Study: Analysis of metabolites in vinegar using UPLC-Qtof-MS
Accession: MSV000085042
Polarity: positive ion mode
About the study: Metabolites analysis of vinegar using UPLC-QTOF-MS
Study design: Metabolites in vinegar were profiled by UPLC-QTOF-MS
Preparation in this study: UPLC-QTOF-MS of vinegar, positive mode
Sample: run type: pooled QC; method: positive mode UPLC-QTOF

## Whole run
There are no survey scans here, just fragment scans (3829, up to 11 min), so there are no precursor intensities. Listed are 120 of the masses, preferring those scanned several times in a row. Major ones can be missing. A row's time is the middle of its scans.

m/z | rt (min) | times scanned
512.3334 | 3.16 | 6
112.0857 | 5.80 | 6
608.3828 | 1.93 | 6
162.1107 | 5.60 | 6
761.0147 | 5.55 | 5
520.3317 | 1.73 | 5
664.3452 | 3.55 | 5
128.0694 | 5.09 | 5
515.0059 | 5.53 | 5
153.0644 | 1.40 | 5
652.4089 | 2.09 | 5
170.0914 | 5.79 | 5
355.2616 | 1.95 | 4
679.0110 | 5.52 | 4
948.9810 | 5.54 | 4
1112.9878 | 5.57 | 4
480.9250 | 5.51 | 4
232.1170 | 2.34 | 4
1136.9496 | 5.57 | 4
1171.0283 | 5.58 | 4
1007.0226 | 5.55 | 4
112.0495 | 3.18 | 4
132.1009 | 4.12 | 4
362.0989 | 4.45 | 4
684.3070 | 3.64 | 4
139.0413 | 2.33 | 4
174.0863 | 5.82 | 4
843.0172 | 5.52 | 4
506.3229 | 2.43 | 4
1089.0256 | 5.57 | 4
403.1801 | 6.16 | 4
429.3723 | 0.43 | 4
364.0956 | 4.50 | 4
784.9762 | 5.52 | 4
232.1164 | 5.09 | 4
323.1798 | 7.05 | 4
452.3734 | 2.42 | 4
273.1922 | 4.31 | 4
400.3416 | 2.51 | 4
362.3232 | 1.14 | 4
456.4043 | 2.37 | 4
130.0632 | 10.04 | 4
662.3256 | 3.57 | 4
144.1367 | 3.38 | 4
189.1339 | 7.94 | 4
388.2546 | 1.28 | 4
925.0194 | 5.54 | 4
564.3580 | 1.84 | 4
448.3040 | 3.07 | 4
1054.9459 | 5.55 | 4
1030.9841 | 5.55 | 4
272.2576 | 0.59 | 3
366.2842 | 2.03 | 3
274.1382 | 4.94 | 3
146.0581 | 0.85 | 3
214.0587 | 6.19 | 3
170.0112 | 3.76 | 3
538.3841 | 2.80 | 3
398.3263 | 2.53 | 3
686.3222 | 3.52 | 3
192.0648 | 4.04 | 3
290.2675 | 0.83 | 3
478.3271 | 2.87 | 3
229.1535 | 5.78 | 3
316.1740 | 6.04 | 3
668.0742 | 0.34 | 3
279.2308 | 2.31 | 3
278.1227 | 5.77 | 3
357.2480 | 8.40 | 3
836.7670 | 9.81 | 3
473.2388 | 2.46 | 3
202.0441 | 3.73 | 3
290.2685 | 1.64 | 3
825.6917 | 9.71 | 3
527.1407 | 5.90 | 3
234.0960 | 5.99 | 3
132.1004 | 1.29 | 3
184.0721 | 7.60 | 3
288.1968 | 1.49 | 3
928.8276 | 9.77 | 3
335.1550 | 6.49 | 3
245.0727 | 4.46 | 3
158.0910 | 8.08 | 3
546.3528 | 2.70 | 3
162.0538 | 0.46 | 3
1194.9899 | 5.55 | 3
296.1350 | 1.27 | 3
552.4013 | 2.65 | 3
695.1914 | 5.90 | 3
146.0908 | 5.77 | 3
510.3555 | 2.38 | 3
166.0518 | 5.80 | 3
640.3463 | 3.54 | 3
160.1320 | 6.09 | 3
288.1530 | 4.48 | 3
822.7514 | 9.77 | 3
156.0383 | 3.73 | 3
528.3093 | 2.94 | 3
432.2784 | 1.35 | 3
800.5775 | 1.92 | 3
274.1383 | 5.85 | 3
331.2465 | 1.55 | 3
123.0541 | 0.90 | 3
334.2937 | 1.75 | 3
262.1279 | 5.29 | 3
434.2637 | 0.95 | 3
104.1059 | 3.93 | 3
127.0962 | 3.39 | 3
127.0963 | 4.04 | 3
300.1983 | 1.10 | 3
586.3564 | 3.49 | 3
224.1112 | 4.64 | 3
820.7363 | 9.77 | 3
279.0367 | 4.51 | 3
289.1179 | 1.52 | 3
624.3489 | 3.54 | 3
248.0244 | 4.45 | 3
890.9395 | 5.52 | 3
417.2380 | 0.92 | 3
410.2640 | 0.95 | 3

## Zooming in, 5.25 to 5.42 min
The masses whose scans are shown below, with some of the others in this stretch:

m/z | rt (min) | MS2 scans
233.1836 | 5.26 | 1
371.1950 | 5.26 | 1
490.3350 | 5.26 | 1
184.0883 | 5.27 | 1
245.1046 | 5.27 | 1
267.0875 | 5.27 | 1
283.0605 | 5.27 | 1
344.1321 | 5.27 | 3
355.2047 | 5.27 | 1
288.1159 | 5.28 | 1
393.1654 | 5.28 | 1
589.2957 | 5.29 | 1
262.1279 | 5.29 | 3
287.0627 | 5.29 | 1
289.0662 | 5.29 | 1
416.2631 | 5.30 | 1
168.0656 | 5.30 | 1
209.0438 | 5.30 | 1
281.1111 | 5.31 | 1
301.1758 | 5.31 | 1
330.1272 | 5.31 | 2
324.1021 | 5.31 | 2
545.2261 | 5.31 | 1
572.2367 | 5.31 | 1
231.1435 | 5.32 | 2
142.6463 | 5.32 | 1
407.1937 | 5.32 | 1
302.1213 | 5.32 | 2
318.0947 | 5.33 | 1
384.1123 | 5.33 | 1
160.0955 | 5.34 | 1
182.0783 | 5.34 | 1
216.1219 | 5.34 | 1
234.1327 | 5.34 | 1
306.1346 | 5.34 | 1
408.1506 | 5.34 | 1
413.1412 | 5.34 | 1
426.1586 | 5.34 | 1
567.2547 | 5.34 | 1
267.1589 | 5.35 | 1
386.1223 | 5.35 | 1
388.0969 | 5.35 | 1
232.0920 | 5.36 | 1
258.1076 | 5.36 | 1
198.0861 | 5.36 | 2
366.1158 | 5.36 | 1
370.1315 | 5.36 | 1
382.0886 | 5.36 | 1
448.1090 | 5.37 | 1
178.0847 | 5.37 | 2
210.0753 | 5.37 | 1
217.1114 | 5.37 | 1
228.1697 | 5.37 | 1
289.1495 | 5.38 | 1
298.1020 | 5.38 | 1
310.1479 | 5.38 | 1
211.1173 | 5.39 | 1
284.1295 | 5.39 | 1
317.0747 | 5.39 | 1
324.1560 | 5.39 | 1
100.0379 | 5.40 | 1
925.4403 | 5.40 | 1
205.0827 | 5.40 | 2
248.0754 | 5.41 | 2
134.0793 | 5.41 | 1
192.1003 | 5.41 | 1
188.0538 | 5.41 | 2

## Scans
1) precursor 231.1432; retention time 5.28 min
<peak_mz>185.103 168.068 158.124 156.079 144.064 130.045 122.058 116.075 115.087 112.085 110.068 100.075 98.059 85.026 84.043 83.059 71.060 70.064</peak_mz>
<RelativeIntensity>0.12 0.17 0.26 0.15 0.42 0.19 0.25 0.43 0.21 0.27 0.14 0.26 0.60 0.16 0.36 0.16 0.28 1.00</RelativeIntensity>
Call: Best ion formula, uncertain: C9H19N4O3+. Confidence 0.55. Class: Carboxylic acids and derivatives.
Possible structures for C9H18N4O3 [M+H]+ (probability): 3-[bis(3-amino-3-oxopropyl)amino]propanamide, NC(=O)CCN(CCC(N)=O)CCC(N)=O, p=0.08; CN=C(NC)NCCCC(NC=O)C(=O)O (in silico), p=0.06; none of these, p=0.86

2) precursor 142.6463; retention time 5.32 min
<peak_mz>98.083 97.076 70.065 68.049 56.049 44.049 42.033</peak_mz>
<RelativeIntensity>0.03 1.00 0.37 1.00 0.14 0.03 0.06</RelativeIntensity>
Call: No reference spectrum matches. Formula: undetermined.

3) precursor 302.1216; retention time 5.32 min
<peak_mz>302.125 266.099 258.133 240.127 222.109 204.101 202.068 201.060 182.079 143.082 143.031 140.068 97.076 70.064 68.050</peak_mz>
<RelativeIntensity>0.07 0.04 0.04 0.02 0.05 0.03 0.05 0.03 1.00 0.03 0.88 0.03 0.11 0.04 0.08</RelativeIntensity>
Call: Ion C11H21NNaO7+, likely [M+Na]+ of C11H21NO7; structure open. Confidence 0.96.
Possible structures for C11H21NO7 [M+Na]+ (probability): CC(C)C(NC(C=O)C(O)C(O)C(O)CO)C(=O)O, p=0.13; N-(1-deoxy-fructopyranos-1-yl)-valine betaine, CC(C)C(NCC1(O)OCC(O)C(O)C1O)C(=O)O, p=0.05; none of these, p=0.82

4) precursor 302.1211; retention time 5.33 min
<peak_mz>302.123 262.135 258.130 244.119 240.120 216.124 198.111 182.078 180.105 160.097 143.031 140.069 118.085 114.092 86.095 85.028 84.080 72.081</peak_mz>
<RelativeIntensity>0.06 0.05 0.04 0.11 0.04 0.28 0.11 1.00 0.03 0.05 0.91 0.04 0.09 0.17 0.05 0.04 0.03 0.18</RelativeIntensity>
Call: Assigned ions: 244.119 C11H18NO5+, 216.124 C10H18NO4+, 143.031 C4H8NaO4+, 118.085 C5H12NO2+, 114.092 C6H12NO+, 72.081 C4H10N+. Ion C11H21NNaO7+, likely [M+Na]+ of C11H21NO7; structure open. Confidence 0.95.

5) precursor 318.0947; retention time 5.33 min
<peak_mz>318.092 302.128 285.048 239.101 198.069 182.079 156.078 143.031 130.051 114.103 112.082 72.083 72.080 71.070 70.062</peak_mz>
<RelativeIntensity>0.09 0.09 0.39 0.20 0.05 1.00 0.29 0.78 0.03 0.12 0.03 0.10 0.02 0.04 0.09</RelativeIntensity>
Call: Appears at about the same time as scan 3, and together they fit one molecule, C11H21NO7, as [M+Na]+ there and [M+K]+ here. So this ion is probably C11H21KNO7+.

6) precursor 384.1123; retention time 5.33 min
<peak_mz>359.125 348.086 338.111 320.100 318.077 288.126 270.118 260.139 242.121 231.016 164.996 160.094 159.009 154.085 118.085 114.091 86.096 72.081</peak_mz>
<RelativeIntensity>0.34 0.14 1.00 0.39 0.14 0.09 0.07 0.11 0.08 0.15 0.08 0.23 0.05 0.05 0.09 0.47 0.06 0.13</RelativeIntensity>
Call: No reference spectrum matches. Formula: undetermined. Losses from the precursor: CH2O2 + H2O to 320.100. By mass alone: 118.085 C5H12NO2+, 86.096 C5H12N+, 72.081 C4H10N+.

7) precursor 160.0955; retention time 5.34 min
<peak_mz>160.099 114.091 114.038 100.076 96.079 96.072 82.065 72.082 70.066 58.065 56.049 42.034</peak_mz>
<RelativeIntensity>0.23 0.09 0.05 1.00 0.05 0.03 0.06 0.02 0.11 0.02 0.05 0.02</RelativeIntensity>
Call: The ion is C7H14NO3+. Confidence 1.00.

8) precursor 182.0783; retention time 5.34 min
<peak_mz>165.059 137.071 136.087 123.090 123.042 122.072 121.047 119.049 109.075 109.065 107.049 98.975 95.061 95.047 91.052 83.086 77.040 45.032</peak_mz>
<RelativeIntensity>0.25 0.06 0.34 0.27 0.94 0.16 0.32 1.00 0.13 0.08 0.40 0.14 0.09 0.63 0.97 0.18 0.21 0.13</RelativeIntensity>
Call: Fragment formulas: 123.042 C7H7O2+, 119.049 C8H7O+, 107.049 C7H7O+, 83.086 C6H11+, 77.040 C6H5+, 45.032 C2H5O+. Best ion formula, uncertain: C9H12NO3+.

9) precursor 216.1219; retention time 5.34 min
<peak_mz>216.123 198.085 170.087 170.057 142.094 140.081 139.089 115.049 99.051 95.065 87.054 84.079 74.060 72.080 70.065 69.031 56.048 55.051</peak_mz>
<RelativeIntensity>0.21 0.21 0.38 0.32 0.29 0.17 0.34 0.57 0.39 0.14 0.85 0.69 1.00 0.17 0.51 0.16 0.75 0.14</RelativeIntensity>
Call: Best ion formula, uncertain: C10H18NO4+. May be an in-source fragment. Confidence 0.55.

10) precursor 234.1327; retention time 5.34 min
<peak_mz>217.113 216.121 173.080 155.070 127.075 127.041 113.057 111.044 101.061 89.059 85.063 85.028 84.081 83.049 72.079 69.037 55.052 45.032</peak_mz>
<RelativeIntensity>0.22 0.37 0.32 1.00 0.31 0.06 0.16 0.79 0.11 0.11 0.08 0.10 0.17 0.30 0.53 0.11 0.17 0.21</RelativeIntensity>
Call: Best ion formula, uncertain: C10H20NO5+. Confidence 0.70.

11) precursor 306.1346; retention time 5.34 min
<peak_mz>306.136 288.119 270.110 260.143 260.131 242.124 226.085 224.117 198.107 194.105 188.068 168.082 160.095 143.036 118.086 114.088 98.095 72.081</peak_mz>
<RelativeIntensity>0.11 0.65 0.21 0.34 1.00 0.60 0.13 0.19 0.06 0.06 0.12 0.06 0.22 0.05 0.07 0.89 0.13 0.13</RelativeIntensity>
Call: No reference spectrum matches. Formula: undetermined. Losses from the precursor: CH2O2 to 260.131. By mass alone: 118.086 C5H12NO2+, 98.095 C6H12N+, 72.081 C4H10N+.

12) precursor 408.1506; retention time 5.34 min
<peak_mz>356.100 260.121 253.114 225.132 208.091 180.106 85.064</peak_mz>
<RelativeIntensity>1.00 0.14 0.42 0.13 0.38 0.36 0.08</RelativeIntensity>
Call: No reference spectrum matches. Tentative formulas, best first: C20H21F3N3O3+ 0.16.

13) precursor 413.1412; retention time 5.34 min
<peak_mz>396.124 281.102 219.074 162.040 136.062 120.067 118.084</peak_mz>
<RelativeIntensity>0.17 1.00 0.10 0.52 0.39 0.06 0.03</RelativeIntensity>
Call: [M+H]+ of C15H20N6O8, probably N6-Threonylcarbamoyladenosine, CC(O)C(NC(=O)Nc1ncnc2c1ncn2C1OC(CO)C(O)C1O)C(=O)O. Confidence 0.75. Class: Purine nucleosides.
Possible structures for C15H20N6O8 [M+H]+ (probability): N6-Threonylcarbamoyladenosine, CC(O)C(NC(=O)Nc1ncnc2c1ncn2C1OC(CO)C(O)C1O)C(=O)O, p=0.75; none of these, p=0.25

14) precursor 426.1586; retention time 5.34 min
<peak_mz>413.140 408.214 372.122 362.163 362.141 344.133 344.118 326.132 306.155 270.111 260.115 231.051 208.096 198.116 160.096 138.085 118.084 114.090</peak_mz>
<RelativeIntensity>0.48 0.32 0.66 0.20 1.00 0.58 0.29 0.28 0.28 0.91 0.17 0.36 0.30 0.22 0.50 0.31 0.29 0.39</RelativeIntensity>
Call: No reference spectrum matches. Formula: undetermined. Losses from the precursor: CH2O2 + H2O to 362.141. By mass alone: 118.084 C5H12NO2+.

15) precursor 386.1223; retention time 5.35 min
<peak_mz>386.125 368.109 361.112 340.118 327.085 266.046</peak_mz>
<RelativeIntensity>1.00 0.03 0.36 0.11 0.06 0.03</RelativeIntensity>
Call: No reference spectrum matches. Tentative formulas, best first: C20H20NO7+ 0.84. The first would be C20H19NO7 as [M+H]+. Losses from the precursor: CH2O2 to 340.118.

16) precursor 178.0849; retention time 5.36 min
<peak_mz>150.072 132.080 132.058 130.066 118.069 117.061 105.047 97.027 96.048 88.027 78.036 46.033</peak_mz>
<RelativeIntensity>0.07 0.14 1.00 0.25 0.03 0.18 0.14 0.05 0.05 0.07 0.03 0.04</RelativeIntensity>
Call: Peaks explained: 132.080 C9H10N+, 130.066 C9H8N+, 97.027 C5H5O2+. [M+H]+ of C10H11NO2; best candidate, uncertain: 1,2,3,4-Tetrahydroisoquinoline-3-carboxylic acid, O=C(O)C1Cc2ccccc2CN1. Confidence 0.50.
Possible structures for C10H11NO2 [M+H]+ (probability): 1,2,3,4-Tetrahydroisoquinoline-3-carboxylic acid, O=C(O)C1Cc2ccccc2CN1, p=0.50; none of these, p=0.50

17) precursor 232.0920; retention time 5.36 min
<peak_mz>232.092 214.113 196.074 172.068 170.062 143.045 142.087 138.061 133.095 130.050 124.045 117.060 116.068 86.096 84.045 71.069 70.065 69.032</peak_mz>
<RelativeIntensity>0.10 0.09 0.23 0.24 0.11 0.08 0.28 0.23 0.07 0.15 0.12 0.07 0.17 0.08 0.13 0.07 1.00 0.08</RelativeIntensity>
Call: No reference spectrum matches. Tentative formulas, best first: C8H14N3O5+ 0.28. By mass alone: 133.095 C5H13N2O2+, 116.068 C5H10NO2+, 86.096 C5H12N+, 84.045 C4H6NO+, 70.065 C4H8N+. Often a marker: 70.065 (proline immonium); isomers are possible.

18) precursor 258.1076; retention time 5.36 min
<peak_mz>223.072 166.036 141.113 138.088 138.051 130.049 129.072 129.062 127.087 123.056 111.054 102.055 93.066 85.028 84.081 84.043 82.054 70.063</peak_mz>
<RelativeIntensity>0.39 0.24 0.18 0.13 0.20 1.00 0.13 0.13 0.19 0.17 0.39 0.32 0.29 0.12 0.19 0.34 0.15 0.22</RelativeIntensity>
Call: Ion C10H16N3O5+, likely [M+H]+ of C10H15N3O5; structure open. Confidence 0.70. Class: Carboxylic acids and derivatives.
Possible structures (probability): gamma-Glutamylglutamine, NC(=O)CCC(NC(=O)CCC(N)C(=O)O)C(=O)O as [M+H-H2O]+, p=0.09; NC(CCC(=O)NCCn1ccc(=O)o1)C(=O)O as [M+H]+, p=0.04; none of these, p=0.87

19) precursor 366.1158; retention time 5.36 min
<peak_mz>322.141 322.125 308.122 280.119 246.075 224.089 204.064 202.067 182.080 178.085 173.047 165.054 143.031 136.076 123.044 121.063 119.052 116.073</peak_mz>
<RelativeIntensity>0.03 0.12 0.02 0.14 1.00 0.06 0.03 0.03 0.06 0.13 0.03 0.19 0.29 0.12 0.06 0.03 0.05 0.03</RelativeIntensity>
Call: Peaks explained: 280.119 C14H18NO5+, 165.054 C9H9O3+, 143.031 C4H8NaO4+, 136.076 C8H10NO+. Ion C15H21NNaO8+, likely [M+Na]+ of C15H21NO8; structure open. Confidence 0.90.
Possible structures for C15H21NO8 [M+Na]+ (probability): O=CC(NC(Cc1ccc(O)cc1)C(=O)O)C(O)C(O)C(O)CO (in silico), p=0.09; N-(1-deoxy-fructopyranos-1-yl)-tyrosine betaine, O=C(O)C(Cc1ccc(O)cc1)NCC1(O)OCC(O)C(O)C1O, p=0.07; O=C(O)C(Cc1ccc(O)cc1)N=CC(O)C(O)C(O)C(O)CO (in silico), p=0.03; none of these, p=0.81

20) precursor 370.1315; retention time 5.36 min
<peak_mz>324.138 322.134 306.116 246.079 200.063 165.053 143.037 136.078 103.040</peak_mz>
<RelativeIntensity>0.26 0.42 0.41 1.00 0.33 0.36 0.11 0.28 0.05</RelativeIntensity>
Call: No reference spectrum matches. Formula: undetermined. Losses from the precursor: CH2O2 + H2O to 306.116.

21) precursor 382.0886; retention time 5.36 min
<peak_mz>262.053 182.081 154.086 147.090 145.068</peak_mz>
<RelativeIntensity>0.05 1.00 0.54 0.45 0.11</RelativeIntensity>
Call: Appears at about the same time as scan 19, and together they fit one molecule, C15H21NO8, as [M+Na]+ there and [M+K]+ here. That would make the ion C15H21KNO8+.

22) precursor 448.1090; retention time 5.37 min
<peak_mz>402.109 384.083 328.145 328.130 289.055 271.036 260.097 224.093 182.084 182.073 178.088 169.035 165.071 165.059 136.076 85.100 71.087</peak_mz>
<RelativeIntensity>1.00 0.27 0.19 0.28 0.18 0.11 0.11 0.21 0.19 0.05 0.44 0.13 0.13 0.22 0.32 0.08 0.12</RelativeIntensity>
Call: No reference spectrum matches. Tentative formulas, best first: C16H23N3O10P+ 0.40. By mass alone: 85.100 C6H13+, 71.087 C5H11+.

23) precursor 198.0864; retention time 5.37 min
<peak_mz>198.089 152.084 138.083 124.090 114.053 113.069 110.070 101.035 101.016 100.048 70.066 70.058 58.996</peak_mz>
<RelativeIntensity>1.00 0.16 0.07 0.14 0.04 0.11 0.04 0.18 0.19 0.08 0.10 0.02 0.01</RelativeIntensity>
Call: Best ion formula, uncertain: C8H12N3O3+. This ion alone may not settle the call.

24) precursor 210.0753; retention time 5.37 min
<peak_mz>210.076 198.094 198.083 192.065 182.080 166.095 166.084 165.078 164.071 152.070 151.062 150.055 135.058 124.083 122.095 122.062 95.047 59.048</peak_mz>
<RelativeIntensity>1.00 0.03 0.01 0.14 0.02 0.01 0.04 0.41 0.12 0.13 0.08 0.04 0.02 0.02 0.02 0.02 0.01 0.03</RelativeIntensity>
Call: Fragments: 192.065 C10H10NO3+, 152.070 C8H10NO2+. The ion is C10H12NO4+. Confidence 0.99.

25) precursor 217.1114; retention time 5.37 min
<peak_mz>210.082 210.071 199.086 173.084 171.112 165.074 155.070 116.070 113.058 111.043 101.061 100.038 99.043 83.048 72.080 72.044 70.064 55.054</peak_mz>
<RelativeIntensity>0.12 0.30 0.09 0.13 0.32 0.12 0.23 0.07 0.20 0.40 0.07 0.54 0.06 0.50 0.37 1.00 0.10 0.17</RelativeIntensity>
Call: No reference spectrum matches. Formula: undetermined. By mass alone: 72.080 C4H10N+, 72.044 C3H6NO+, 70.064 C4H8N+, 55.054 C4H7+.

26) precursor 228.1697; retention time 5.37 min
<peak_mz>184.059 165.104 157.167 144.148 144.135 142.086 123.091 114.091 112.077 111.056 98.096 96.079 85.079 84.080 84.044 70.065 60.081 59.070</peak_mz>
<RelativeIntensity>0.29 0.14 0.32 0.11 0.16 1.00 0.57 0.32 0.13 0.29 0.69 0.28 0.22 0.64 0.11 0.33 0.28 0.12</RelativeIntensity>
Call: Best ion formula, uncertain: C11H22N3O2+. This spectrum alone may not be enough to confirm it. Confidence 0.65.

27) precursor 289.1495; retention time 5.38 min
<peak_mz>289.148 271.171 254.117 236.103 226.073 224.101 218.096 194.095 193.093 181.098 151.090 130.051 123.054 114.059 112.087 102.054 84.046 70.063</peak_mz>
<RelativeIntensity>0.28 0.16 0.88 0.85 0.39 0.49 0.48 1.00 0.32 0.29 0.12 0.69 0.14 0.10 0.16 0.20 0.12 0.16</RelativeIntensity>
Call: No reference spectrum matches. Formula: undetermined. By mass alone: 102.054 C4H8NO2+, 70.063 C4H8N+. Often a marker: 70.063 (proline immonium); isomers are possible.

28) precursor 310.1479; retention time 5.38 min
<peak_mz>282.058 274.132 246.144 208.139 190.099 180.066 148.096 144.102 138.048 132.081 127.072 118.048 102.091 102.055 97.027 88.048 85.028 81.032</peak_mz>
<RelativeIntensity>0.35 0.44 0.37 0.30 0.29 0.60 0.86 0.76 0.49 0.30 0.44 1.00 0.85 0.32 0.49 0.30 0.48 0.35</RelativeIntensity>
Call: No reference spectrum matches. Formula: undetermined. Losses from the precursor: C6H10O5 to 148.096. By mass alone: 148.096 C6H14NO3+, 118.048 C4H8NO3+, 102.055 C4H8NO2+.

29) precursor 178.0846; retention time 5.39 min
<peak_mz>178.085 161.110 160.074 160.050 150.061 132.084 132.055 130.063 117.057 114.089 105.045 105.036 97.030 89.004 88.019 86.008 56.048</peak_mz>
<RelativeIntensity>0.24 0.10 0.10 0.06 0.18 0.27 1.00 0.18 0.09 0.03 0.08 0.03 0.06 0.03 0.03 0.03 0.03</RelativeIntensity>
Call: Fragments: 160.074 C10H10NO+, 130.063 C9H8N+. [M+H]+ of C10H11NO2; a weak lead is 1,2,3,4-Tetrahydroisoquinoline-3-carboxylic acid, O=C(O)C1Cc2ccccc2CN1 or something close to it. Confidence 0.59.
Possible structures for C10H11NO2 [M+H]+ (probability): 1,2,3,4-Tetrahydroisoquinoline-3-carboxylic acid, O=C(O)C1Cc2ccccc2CN1, p=0.48; none of these, p=0.52

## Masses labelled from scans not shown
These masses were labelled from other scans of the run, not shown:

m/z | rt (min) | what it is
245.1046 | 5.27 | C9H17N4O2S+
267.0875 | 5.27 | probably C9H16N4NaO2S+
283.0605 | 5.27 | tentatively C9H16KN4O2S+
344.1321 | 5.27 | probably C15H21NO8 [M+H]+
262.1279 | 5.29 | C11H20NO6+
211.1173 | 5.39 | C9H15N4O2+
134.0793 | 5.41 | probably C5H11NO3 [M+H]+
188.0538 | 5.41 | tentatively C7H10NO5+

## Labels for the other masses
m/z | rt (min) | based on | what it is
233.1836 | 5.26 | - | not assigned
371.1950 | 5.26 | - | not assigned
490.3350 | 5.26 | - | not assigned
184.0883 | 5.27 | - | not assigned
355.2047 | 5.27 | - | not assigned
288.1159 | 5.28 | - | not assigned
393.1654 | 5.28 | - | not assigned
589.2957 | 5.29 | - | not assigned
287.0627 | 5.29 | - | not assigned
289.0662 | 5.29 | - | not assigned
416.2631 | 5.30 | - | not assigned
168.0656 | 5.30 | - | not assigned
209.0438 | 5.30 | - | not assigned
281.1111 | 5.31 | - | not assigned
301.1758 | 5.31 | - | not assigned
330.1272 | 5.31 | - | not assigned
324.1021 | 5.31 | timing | probably [M+2Na-H]+ of the molecule that gives 302.1213 (C11H21NO7)
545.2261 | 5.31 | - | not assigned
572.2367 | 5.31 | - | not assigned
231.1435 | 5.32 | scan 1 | tentatively C9H19N4O3+
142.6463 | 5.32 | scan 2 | not assigned
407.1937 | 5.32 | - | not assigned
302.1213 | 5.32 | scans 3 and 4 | probably C11H21NO7 [M+Na]+
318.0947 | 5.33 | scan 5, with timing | probably [M+K]+ of the molecule that gives 302.1213 (C11H21NO7)
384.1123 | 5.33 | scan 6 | not assigned
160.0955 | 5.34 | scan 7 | C7H14NO3+
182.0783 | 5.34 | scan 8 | tentatively C9H12NO3+
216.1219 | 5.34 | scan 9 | tentatively C10H18NO4+
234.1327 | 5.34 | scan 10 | tentatively C10H20NO5+
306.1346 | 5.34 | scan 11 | not assigned
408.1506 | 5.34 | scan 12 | not assigned
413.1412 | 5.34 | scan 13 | likely N6-Threonylcarbamoyladenosine, C15H20N6O8 [M+H]+
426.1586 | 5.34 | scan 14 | not assigned
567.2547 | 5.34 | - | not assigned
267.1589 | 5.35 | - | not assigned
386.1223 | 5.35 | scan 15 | not assigned
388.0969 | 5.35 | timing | probably [M+2Na-H]+ of the molecule that gives 366.1158 (C15H21NO8)
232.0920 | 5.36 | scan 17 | not assigned
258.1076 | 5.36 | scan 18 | probably C10H15N3O5 [M+H]+
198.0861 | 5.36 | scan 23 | tentatively C8H12N3O3+
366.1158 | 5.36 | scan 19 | probably C15H21NO8 [M+Na]+
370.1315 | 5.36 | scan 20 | not assigned
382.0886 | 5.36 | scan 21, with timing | probably [M+K]+ of the molecule that gives 366.1158 (C15H21NO8)
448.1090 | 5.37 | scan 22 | not assigned
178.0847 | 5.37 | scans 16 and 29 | tentatively 1,2,3,4-Tetrahydroisoquinoline-3-carboxylic acid, C10H11NO2 [M+H]+
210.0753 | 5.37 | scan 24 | C10H12NO4+
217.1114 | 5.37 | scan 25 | not assigned
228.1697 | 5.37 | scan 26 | tentatively C11H22N3O2+
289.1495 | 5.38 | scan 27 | not assigned
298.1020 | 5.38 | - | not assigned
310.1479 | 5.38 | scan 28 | not assigned
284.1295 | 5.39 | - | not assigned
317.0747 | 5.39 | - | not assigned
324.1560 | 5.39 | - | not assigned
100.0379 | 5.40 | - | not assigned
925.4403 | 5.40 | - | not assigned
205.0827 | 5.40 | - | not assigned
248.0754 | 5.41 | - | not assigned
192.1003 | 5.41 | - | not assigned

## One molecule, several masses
- At 5.32 min, 3 masses probably come from one molecule, C11H21NO7: 302.1213 [M+Na]+, 318.0947 [M+K]+ and 324.1021 [M+2Na-H]+.
- At 5.36 min, 3 masses probably come from one molecule, C15H21NO8: 366.1158 [M+Na]+, 382.0886 [M+K]+ and 388.0969 [M+2Na-H]+.